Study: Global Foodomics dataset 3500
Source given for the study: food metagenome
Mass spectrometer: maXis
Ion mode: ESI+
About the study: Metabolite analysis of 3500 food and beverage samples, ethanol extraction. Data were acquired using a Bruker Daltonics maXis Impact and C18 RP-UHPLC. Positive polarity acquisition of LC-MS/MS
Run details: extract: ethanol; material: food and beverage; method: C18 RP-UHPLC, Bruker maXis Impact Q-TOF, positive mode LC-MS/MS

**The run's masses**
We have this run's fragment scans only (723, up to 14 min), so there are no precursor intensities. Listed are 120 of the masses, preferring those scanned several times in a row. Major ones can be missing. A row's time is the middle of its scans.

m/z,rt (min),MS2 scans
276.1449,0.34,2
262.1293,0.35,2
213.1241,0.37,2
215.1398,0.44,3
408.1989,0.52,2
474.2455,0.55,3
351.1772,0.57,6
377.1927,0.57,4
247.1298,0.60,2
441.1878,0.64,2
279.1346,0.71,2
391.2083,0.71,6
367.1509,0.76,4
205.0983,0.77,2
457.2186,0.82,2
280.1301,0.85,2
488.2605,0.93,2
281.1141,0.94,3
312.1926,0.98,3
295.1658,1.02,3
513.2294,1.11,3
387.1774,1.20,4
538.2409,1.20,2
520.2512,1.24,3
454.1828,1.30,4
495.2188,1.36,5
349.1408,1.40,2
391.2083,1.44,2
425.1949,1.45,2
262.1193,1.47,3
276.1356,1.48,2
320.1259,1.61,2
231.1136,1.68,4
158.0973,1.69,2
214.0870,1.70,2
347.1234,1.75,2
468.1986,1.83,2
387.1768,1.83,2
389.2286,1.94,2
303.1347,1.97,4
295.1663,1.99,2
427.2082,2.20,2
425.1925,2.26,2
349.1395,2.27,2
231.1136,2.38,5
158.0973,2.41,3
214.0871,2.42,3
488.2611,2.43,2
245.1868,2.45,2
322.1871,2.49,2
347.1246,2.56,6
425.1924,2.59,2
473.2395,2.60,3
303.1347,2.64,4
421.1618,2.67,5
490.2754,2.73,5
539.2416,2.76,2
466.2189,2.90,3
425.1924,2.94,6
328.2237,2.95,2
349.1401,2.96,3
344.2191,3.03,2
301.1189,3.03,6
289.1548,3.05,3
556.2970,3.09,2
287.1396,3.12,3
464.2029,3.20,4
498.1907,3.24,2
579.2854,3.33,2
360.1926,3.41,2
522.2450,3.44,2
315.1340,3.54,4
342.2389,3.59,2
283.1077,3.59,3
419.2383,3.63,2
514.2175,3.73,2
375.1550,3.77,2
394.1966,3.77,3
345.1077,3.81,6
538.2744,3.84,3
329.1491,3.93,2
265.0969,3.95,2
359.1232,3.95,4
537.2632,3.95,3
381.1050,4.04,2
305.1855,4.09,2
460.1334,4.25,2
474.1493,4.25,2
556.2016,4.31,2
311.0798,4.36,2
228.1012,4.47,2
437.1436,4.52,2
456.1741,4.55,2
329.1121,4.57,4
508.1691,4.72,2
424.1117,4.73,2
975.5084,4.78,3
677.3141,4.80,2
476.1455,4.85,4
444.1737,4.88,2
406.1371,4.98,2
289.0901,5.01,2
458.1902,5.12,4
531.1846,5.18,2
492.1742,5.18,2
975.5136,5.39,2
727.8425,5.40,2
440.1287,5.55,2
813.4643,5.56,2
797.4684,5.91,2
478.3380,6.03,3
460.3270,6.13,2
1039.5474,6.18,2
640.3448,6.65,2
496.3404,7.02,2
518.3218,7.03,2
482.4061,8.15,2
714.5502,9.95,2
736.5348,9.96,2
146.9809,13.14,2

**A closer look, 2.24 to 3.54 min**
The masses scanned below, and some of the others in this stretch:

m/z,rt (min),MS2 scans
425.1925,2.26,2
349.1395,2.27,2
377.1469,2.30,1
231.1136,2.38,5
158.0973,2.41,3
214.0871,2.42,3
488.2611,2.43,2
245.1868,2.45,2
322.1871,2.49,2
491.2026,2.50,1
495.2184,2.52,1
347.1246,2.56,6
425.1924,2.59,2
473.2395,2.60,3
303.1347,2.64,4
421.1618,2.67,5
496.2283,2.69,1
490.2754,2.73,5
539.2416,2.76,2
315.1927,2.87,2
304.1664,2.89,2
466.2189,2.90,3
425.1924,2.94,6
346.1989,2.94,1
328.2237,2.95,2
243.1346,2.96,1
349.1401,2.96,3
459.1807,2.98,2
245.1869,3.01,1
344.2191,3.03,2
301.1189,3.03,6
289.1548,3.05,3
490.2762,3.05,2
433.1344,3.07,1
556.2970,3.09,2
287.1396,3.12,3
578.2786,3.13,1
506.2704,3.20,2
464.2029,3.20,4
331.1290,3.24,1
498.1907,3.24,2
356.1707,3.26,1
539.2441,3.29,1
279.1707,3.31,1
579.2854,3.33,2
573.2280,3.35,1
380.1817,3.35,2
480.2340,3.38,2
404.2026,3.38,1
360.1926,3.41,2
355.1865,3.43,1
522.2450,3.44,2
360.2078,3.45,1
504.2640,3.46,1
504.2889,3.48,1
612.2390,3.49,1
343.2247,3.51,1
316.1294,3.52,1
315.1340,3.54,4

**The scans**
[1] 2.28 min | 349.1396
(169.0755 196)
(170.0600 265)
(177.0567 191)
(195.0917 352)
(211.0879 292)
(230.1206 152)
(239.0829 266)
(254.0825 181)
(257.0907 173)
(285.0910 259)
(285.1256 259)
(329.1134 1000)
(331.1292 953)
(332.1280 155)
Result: Likely formula C17H20N2O6 ([M+H]+, ion C17H21N2O6+). A better scan would help confirm this. Estimated probability 0.84.
Peak assignments: 331.1292 C17H19N2O5+ loss of H2O; 285.1256 C16H17N2O3+ loss of CH2O2 + H2O; 257.0907 C11H15NO6+•; 254.0825 C15H12NO3+; 239.0829 C14H11N2O2+; 211.0879 C13H11N2O+ loss of C4H10O5; 195.0917 C13H11N2+ loss of C4H10O6; 170.0600 C11H8NO+ loss of C6H13NO5

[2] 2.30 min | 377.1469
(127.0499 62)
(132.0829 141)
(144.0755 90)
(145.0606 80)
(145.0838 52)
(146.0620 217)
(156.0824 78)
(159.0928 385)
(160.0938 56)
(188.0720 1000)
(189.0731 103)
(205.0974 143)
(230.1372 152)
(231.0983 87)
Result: Likely NC(CC(=O)O)C(=O)NCC(=O)NC(Cc1c[nH]c2ccccc12)C(=O)O or a close isomer (C17H20N4O6, [M+H]+). Estimated probability 0.71.
Peak assignments: 231.0983 C9H15N2O5+ loss of C8H6N2O; 205.0974 C11H13N2O2+ loss of C6H8N2O4; 188.0720 C11H10NO2+ loss of C6H11N3O4; 159.0928 C10H11N2+; 156.0824 C11H10N+; 145.0606 C5H9N2O3+; 127.0499 C5H7N2O2+

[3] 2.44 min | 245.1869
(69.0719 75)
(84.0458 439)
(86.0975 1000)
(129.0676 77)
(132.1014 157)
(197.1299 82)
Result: Likely Leucylleucine, CC(C)CC(N)C(=O)NC(CC(C)C)C(=O)O or a close isomer (C12H24N2O3, [M+H]+). Estimated probability 0.78.
Possible structures for C12H24N2O3 [M+H]+ (probability): Leucylleucine, CC(C)CC(N)C(=O)NC(CC(C)C)C(=O)O 0.15; H-Leu-Ile-OH, CCC(C)C(NC(=O)C(N)CC(C)C)C(=O)O 0.11; H-Ile-Leu-OH, CCC(C)C(N)C(=O)NC(CC(C)C)C(=O)O 0.06; Isoleucylisoleucine, CCC(C)C(N)C(=O)NC(C(=O)O)C(C)CC 0.03; not listed 0.65
Peak assignments: 197.1299 C10H17N2O2+; 86.0975 C5H12N+ loss of C7H13NO3

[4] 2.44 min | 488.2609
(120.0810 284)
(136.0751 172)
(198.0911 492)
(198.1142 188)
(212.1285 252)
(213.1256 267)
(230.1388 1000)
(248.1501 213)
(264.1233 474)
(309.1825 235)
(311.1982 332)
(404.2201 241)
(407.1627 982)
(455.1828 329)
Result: Fragments with one fitting formula: 120.0810 C8H10N+. Commonly read as 120.0810 (phenylalanine immonium), though other structures fit. No formula scored well. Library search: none.

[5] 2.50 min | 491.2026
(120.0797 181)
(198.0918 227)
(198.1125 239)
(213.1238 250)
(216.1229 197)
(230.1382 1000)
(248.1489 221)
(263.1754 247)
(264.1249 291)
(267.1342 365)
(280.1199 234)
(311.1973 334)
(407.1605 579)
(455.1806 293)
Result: Losses from the precursor: 2 H2O to 455.1806. No formula scored well. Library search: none.

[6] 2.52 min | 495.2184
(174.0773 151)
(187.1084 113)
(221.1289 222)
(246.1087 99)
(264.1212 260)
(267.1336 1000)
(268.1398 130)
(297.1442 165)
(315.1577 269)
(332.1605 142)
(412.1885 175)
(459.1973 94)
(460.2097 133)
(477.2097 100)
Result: Likely formula C20H34N2O12 ([M+H]+, ion C20H35N2O12+). Estimated probability 0.75.
Peak assignments: 477.2097 C20H33N2O11+ loss of H2O; 460.2097 C20H32N2O10+•; 459.1973 C20H31N2O10+ loss of 2 H2O; 412.1885 C19H28N2O8+•; 332.1605 C14H24N2O7+•; 315.1577 C14H23N2O6+ loss of C6H12O6; 267.1336 C13H19N2O4+; 221.1289 C12H17N2O2+; 187.1084 C8H15N2O3+; 174.0773 C7H12NO4+

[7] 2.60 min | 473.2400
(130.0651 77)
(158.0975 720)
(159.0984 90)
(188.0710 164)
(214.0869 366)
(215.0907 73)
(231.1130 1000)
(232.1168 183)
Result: Fragments with one fitting formula: 158.0975 C11H12N+, 130.0651 C9H8N+. No formula scored well. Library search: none.

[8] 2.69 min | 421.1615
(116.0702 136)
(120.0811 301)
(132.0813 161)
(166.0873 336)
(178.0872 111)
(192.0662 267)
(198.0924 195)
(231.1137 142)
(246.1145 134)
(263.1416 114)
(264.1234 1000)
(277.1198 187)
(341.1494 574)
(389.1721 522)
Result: Fragments with one fitting formula: 132.0813 C9H10N+, 120.0811 C8H10N+, 116.0702 C5H10NO2+. Commonly read as 120.0811 (phenylalanine immonium), though other structures fit. Formula candidates: C20H25N2O8+ 0.48. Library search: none.

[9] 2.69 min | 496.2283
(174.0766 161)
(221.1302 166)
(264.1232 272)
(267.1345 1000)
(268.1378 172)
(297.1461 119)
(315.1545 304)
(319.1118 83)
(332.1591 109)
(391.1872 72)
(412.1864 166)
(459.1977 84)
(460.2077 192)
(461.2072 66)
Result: Tentative composition C23H34N3O9+. Estimated probability 0.70.
Peak assignments: 460.2077 C23H30N3O7+ loss of 2 H2O; 391.1872 C20H27N2O6+ loss of C3H7NO3; 332.1591 C14H24N2O7+•; 297.1461 C14H21N2O5+ loss of C9H13NO4; 267.1345 C13H19N2O4+; 264.1232 C14H18NO4+; 221.1302 C12H17N2O2+; 174.0766 C7H12NO4+

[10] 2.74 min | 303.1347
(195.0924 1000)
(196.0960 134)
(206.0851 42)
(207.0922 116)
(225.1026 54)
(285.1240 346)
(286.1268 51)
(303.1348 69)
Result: Tentatively Aspergillspin B, OCC(O)C(O)CC(O)c1nccc2c1[nH]c1ccccc12 (C16H18N2O4, [M+H]+). Estimated probability 0.63. Class: Harmala alkaloids.
Possible structures for C16H18N2O4 [M+H]+ (probability): Aspergillspin B, OCC(O)C(O)CC(O)c1nccc2c1[nH]c1ccccc12 0.63; not listed 0.37
Peak assignments: 303.1348 precursor; 285.1240 C16H17N2O3+ loss of H2O; 225.1026 C14H13N2O+ loss of C2H6O3; 207.0922 C14H11N2+; 195.0924 C13H11N2+ loss of C3H8O4

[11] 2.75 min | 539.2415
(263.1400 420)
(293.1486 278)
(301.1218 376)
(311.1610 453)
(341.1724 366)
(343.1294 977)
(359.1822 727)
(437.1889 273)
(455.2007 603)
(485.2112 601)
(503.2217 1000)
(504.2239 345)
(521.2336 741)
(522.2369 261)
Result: Losses from the precursor: H2O to 521.2336, 2 H2O to 503.2217, 3 H2O to 485.2112. No formula scored well. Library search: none.

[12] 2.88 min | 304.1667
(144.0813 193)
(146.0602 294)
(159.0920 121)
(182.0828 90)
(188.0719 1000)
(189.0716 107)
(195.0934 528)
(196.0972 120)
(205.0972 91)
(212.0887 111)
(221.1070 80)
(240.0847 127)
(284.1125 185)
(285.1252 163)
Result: [M+H]+ of C16H21N3O3; a weak lead is Val-trp, CC(C)C(N)C(=O)NC(Cc1c[nH]c2ccccc12)C(=O)O or something close to it. Estimated probability 0.69. Class: Carboxylic acids and derivatives.
Possible structures (probability): Val-trp, CC(C)C(N)C(=O)NC(Cc1c[nH]c2ccccc12)C(=O)O as [M+H]+ 0.34; 2-(2-aminopentanoylamino)-3-(1H-indol-3-yl)propanoic acid, CCCC(N)C(=O)NC(Cc1c[nH]c2ccccc12)C(=O)O as [M+H]+ 0.06; CC(=O)C=C(C)NC(Cc1c[nH]c2ccccc12)C(=O)O as [M+NH4]+ 0.04; not listed 0.56
Peak assignments: 205.0972 C11H13N2O2+ loss of C5H9NO; 195.0934 C13H11N2+; 189.0716 C15H9+; 188.0719 C11H10NO2+ loss of C5H12N2O; 182.0828 C9H12NO3+ loss of C7H10N2; 159.0920 C10H11N2+ loss of C6H11NO3; 146.0602 C9H8NO+ loss of C7H14N2O2; 144.0813 C10H10N+ loss of C6H12N2O3

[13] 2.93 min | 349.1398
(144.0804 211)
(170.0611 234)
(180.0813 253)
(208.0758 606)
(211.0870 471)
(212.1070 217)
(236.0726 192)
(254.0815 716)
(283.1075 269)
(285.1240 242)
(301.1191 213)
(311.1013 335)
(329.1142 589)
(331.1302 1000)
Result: Likely formula C17H20N2O6 ([M+H]+, ion C17H21N2O6+). Estimated probability 0.72.
Peak assignments: 331.1302 C17H19N2O5+ loss of H2O; 301.1191 C16H17N2O4+ loss of CH4O2; 285.1240 C16H17N2O3+ loss of CH2O2 + H2O; 283.1075 C16H15N2O3+; 254.0815 C15H12NO3+; 236.0726 C15H10NO2+; 212.1070 C14H14NO+ loss of C3H7NO5; 211.0870 C13H11N2O+ loss of C4H10O5; 208.0758 C14H10NO+; 180.0813 C13H10N+ loss of C4H11NO6; 170.0611 C11H8NO+ loss of C6H13NO5

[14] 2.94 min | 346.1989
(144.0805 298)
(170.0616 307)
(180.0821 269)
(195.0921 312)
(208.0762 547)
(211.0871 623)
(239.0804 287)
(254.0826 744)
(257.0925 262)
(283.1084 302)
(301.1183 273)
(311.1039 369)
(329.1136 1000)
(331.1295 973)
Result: Likely calcium adduct ion: CaC15H34N2O2S+. Estimated probability 0.65.

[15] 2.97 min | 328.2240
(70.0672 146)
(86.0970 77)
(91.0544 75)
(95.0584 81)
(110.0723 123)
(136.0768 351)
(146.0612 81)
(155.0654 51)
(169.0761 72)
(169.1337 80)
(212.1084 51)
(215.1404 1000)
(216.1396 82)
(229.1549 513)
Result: [M+H]+ of C16H29N3O4; a weak lead is CCC(C)C(NC(=O)C1CCCN1C(=O)C(N)C(C)C)C(=O)O or something close to it. Estimated probability 0.52.
Possible structures for C16H29N3O4 [M+H]+ (probability): CCC(C)C(NC(=O)C1CCCN1C(=O)C(N)C(C)C)C(=O)O 0.32; Diprotin B, CC(C)CC(NC(=O)C1CCCN1C(=O)C(N)C(C)C)C(=O)O 0.21; Ile-Pro-Val, CCC(C)C(N)C(=O)N1CCCC1C(=O)NC(C(=O)O)C(C)C 0.04; not listed 0.43
Peak assignments: 229.1549 C11H21N2O3+ loss of C5H9NO; 216.1396 C14H18NO+; 215.1404 C10H19N2O3+ loss of C6H11NO; 169.1337 C9H17N2O+ loss of C7H13NO3; 169.0761 C11H9N2+; 146.0612 C9H8NO+; 136.0768 C8H10NO+ loss of C8H20N2O3; 110.0723 C5H8N3+; 91.0544 C7H7+; 86.0970 C5H12N+

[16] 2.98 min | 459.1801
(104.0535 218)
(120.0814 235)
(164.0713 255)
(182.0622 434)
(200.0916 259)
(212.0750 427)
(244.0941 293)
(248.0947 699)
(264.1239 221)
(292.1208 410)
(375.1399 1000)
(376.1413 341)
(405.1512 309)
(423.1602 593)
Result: Losses from the precursor: 2 H2O to 423.1602, 3 H2O to 405.1512. Fragments with one fitting formula: 120.0814 C8H10N+. Commonly read as 120.0814 (phenylalanine immonium), though other structures fit. Formula candidates: C20H31N2O8S+ 0.15. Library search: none.

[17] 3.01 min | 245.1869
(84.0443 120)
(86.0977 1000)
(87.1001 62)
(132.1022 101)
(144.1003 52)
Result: Likely Leucylleucine, CC(C)CC(N)C(=O)NC(CC(C)C)C(=O)O or a close isomer (C12H24N2O3, [M+H]+). Estimated probability 0.78.
Possible structures for C12H24N2O3 [M+H]+ (probability): Leucylleucine, CC(C)CC(N)C(=O)NC(CC(C)C)C(=O)O 0.11; H-Leu-Ile-OH, CCC(C)C(NC(=O)C(N)CC(C)C)C(=O)O 0.11; H-Ile-Leu-OH, CCC(C)C(N)C(=O)NC(CC(C)C)C(=O)O 0.06; Isoleucylisoleucine, CCC(C)C(N)C(=O)NC(C(=O)O)C(C)CC 0.03; not listed 0.69
Peak assignments: 132.1022 C6H14NO2+ loss of C6H11NO; 86.0977 C5H12N+ loss of C7H13NO3; 84.0443 C4H6NO+ loss of C8H19NO2

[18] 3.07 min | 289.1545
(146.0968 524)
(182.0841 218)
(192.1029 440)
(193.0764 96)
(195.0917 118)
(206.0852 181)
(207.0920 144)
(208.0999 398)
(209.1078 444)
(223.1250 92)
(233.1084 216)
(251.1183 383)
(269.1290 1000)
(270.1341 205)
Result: Likely calcium adduct ion: CaC10H25N4O3+. Estimated probability 0.55.

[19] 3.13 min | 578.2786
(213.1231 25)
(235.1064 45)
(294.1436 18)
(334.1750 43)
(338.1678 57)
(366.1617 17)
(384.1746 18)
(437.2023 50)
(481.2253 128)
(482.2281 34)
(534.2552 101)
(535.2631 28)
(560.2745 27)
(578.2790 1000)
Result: Likely formula C25H41N5O9 ([M+Na]+, ion C25H41N5NaO9+). Estimated probability 0.91. Class: Polypeptides.
Peak assignments: 578.2790 precursor; 560.2745 C25H39N5NaO8+ loss of H2O; 534.2552 C23H37N5NaO8+ loss of C2H4O; 437.2023 C18H30N4NaO7+ loss of C7H11NO2; 235.1064 C10H16N2NaO3+

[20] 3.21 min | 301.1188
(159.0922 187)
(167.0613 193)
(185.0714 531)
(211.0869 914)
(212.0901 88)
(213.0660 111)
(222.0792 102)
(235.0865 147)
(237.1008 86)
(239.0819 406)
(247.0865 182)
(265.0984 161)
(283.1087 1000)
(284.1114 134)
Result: Tentatively 3,4,5-trihydroxy-1-(9H-pyrido[3,4-b]indol-1-yl)pentan-1-one, O=C(CC(O)C(O)CO)c1nccc2c1[nH]c1ccccc12 (C16H16N2O4, [M+H]+). Estimated probability 0.53. Class: Harmala alkaloids.
Possible structures for C16H16N2O4 [M+H]+ (probability): 3,4,5-trihydroxy-1-(9H-pyrido[3,4-b]indol-1-yl)pentan-1-one, O=C(CC(O)C(O)CO)c1nccc2c1[nH]c1ccccc12 0.53; not listed 0.47
Peak assignments: 283.1087 C16H15N2O3+ loss of H2O; 265.0984 C16H13N2O2+ loss of 2 H2O; 247.0865 C16H11N2O+ loss of 3 H2O; 239.0819 C14H11N2O2+ loss of C2H6O2; 235.0865 C15H11N2O+; 222.0792 C14H10N2O+•; 213.0660 C12H9N2O2+ loss of C4H8O2; 211.0869 C13H11N2O+ loss of C3H6O3; 185.0714 C11H9N2O+ loss of C5H8O3; 167.0613 C11H7N2+ loss of C5H10O4; 159.0922 C10H11N2+ loss of C6H6O4

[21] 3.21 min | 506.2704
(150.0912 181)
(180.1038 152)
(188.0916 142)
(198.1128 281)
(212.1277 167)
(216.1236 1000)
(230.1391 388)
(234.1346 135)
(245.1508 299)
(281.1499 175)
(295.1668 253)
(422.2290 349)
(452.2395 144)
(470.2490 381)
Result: Losses from the precursor: 2 H2O to 470.2490, 3 H2O to 452.2395. Formula candidates: C26H40N3O5S+ 0.14. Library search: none.

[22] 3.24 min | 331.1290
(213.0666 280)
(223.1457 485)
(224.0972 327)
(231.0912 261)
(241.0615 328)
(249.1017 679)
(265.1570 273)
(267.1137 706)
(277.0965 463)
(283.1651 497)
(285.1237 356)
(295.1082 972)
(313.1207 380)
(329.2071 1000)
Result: Likely formula C17H18N2O5 ([M+H]+, ion C17H19N2O5+). Estimated probability 0.94. Class: Harmala alkaloids.
Peak assignments: 313.1207 C17H17N2O4+ loss of H2O; 295.1082 C17H15N2O3+ loss of 2 H2O; 285.1237 C16H17N2O3+ loss of CH2O2; 277.0965 C14H15NO5+•; 267.1137 C16H15N2O2+ loss of CH2O2 + H2O; 249.1017 C13H15NO4+•; 241.0615 C13H9N2O3+ loss of C4H10O2; 231.0912 C13H13NO3+•; 213.0666 C12H9N2O2+ loss of C5H10O3

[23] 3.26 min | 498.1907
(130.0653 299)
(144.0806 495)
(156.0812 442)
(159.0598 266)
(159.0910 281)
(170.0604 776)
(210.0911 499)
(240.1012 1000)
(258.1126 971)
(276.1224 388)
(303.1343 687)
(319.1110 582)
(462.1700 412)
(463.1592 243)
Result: Losses from the precursor: 2 H2O to 462.1700. Fragments with one fitting formula: 156.0812 C11H10N+, 144.0806 C10H10N+, 130.0653 C9H8N+. Commonly read as 130.0653 (indole methylene), though other structures fit. Formula candidates: C22H32N3O8S+ 0.25. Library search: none.

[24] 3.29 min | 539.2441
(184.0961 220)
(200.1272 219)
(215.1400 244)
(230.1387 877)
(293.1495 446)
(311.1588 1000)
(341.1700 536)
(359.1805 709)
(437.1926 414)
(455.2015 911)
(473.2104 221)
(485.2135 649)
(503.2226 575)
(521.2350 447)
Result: Losses from the precursor: H2O to 521.2350, 2 H2O to 503.2226, 3 H2O to 485.2135, C6H12O6 to 359.1805. No formula scored well. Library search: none.

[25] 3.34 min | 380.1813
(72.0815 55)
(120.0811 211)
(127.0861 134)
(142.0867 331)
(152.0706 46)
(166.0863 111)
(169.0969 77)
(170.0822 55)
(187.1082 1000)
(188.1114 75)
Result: [M+H]+ of C18H25N3O6; a weak lead is Asp-Val-Phe, CC(C)C(NC(=O)C(N)CC(=O)O)C(=O)NC(Cc1ccccc1)C(=O)O or something close to it. Estimated probability 0.70.
Peak assignments: 187.1082 C8H15N2O3+ loss of C10H11NO3; 170.0822 C8H12NO3+; 166.0863 C9H12NO2+; 152.0706 C8H10NO2+; 142.0867 C7H12NO2+; 120.0811 C8H10N+; 72.0815 C4H10N+

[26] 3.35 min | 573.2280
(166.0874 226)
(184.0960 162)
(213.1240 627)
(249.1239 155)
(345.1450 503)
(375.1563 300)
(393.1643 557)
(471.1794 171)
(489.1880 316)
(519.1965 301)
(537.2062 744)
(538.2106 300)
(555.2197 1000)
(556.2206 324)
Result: Losses from the precursor: H2O to 555.2197, 2 H2O to 537.2062, 3 H2O to 519.1965, C6H12O6 to 393.1643. No formula scored well. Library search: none.

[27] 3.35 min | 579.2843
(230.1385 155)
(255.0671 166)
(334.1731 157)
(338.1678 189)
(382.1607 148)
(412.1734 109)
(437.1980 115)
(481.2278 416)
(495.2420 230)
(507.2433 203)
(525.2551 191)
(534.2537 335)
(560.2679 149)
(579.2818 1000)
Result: Losses from the precursor: 3 H2O to 525.2551. No formula scored well. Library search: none.

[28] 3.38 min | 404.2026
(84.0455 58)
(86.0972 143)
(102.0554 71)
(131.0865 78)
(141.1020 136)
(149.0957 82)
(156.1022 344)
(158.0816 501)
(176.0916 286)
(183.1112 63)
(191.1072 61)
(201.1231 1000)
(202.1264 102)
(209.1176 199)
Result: Losses from the precursor: C8H13NO5 to 201.1231. Fragments with one fitting formula: 131.0865 C10H11+, 102.0554 C4H8NO2+, 86.0972 C5H12N+, 84.0455 C4H6NO+. No formula scored well. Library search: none.

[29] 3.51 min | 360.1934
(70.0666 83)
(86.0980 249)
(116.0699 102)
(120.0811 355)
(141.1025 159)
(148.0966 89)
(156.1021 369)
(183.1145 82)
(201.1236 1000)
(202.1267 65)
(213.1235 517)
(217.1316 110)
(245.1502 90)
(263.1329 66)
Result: Likely Phe-Pro-Pro, NC(Cc1ccccc1)C(=O)N1CCCC1C(=O)N1CCCC1C(=O)O or a close isomer (C19H25N3O4, [M+H]+). Estimated probability 0.75.
Peak assignments: 245.1502 C11H21N2O4+ loss of C8H5N; 213.1235 C10H17N2O3+ loss of C9H9NO; 201.1236 C9H17N2O3+ loss of C10H9NO; 183.1145 C9H15N2O2+ loss of C10H11NO2; 156.1021 C8H14NO2+; 148.0966 C6H14NO3+; 141.1025 C7H13N2O+; 120.0811 C8H10N+

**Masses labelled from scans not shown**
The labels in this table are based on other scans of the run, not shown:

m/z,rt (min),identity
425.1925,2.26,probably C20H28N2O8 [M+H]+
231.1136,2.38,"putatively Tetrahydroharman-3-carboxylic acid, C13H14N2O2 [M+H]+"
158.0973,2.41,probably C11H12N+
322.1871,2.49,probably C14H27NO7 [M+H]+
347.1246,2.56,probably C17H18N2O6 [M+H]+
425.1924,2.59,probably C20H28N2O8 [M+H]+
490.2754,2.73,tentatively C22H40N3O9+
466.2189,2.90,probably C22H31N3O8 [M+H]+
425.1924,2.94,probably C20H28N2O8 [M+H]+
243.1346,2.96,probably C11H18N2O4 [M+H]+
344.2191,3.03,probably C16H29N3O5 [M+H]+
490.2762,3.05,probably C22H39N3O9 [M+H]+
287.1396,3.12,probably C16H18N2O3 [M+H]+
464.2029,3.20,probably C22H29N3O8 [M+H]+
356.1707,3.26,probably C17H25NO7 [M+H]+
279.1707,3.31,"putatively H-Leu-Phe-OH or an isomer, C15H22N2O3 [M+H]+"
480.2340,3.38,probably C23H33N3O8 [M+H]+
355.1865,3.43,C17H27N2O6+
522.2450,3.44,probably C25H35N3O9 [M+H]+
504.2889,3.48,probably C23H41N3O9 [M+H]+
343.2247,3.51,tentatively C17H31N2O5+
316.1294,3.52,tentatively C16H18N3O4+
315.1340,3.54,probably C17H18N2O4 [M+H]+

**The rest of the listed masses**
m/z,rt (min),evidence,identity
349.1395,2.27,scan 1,probably C17H20N2O6 [M+H]+
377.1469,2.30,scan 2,"likely NC(CC(=O)O)C(=O)NCC(=O)NC(Cc1c[nH]c2ccccc12)C(=O)O or an isomer, C17H20N4O6 [M+H]+"
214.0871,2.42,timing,probably [M+H-NH3]+ of the molecule that gives 231.1136 (putatively Tetrahydroharman-3-carboxylic acid)
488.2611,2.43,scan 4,unknown
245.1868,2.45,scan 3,"likely Leucylleucine or an isomer, C12H24N2O3 [M+H]+"
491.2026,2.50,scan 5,unknown
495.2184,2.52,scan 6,probably C20H34N2O12 [M+H]+
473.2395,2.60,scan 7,unknown
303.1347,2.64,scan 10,"tentatively Aspergillspin B, C16H18N2O4 [M+H]+"
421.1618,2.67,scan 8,unknown
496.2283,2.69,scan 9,tentatively C23H34N3O9+
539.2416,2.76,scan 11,unknown
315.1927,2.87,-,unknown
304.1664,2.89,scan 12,"tentatively Val-trp or an isomer, C16H21N3O3 [M+H]+"
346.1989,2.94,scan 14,probably a calcium adduct ion
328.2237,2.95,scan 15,"tentatively CCC(C)C(NC(=O)C1CCCN1C(=O)C(N)C(C)C)C(=O)O or an isomer, C16H29N3O4 [M+H]+"
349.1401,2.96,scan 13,probably C17H20N2O6 [M+H]+
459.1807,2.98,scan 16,unknown
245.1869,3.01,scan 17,"likely Leucylleucine or an isomer, C12H24N2O3 [M+H]+"
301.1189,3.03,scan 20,"tentatively 3,4,5-trihydroxy-1-(9H-pyrido[3,4-b]indol-1-yl)pentan-1-one, C16H16N2O4 [M+H]+"
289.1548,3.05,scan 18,probably a calcium adduct ion
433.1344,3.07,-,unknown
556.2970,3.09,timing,probably [M+H]+ of the molecule that gives 578.2786 (C25H41N5O9)
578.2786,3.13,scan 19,probably C25H41N5O9 [M+Na]+
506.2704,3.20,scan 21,unknown
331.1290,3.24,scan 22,probably C17H18N2O5 [M+H]+
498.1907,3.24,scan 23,unknown
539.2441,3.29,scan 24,unknown
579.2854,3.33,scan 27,unknown
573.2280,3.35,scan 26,unknown
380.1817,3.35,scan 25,"tentatively Asp-Val-Phe or an isomer, C18H25N3O6 [M+H]+"
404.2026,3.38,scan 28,unknown
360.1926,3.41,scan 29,"likely Phe-Pro-Pro or an isomer, C19H25N3O4 [M+H]+"
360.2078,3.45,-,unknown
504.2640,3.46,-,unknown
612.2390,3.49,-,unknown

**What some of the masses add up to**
- At 2.38 min, 2 masses probably come from one molecule, putatively Tetrahydroharman-3-carboxylic acid (C13H14N2O2): 231.1136 [M+H]+ and 214.0871 [M+H-NH3]+.
- At 3.13 min, 2 masses probably come from one molecule, C25H41N5O9: 578.2786 [M+Na]+ and 556.2970 [M+H]+.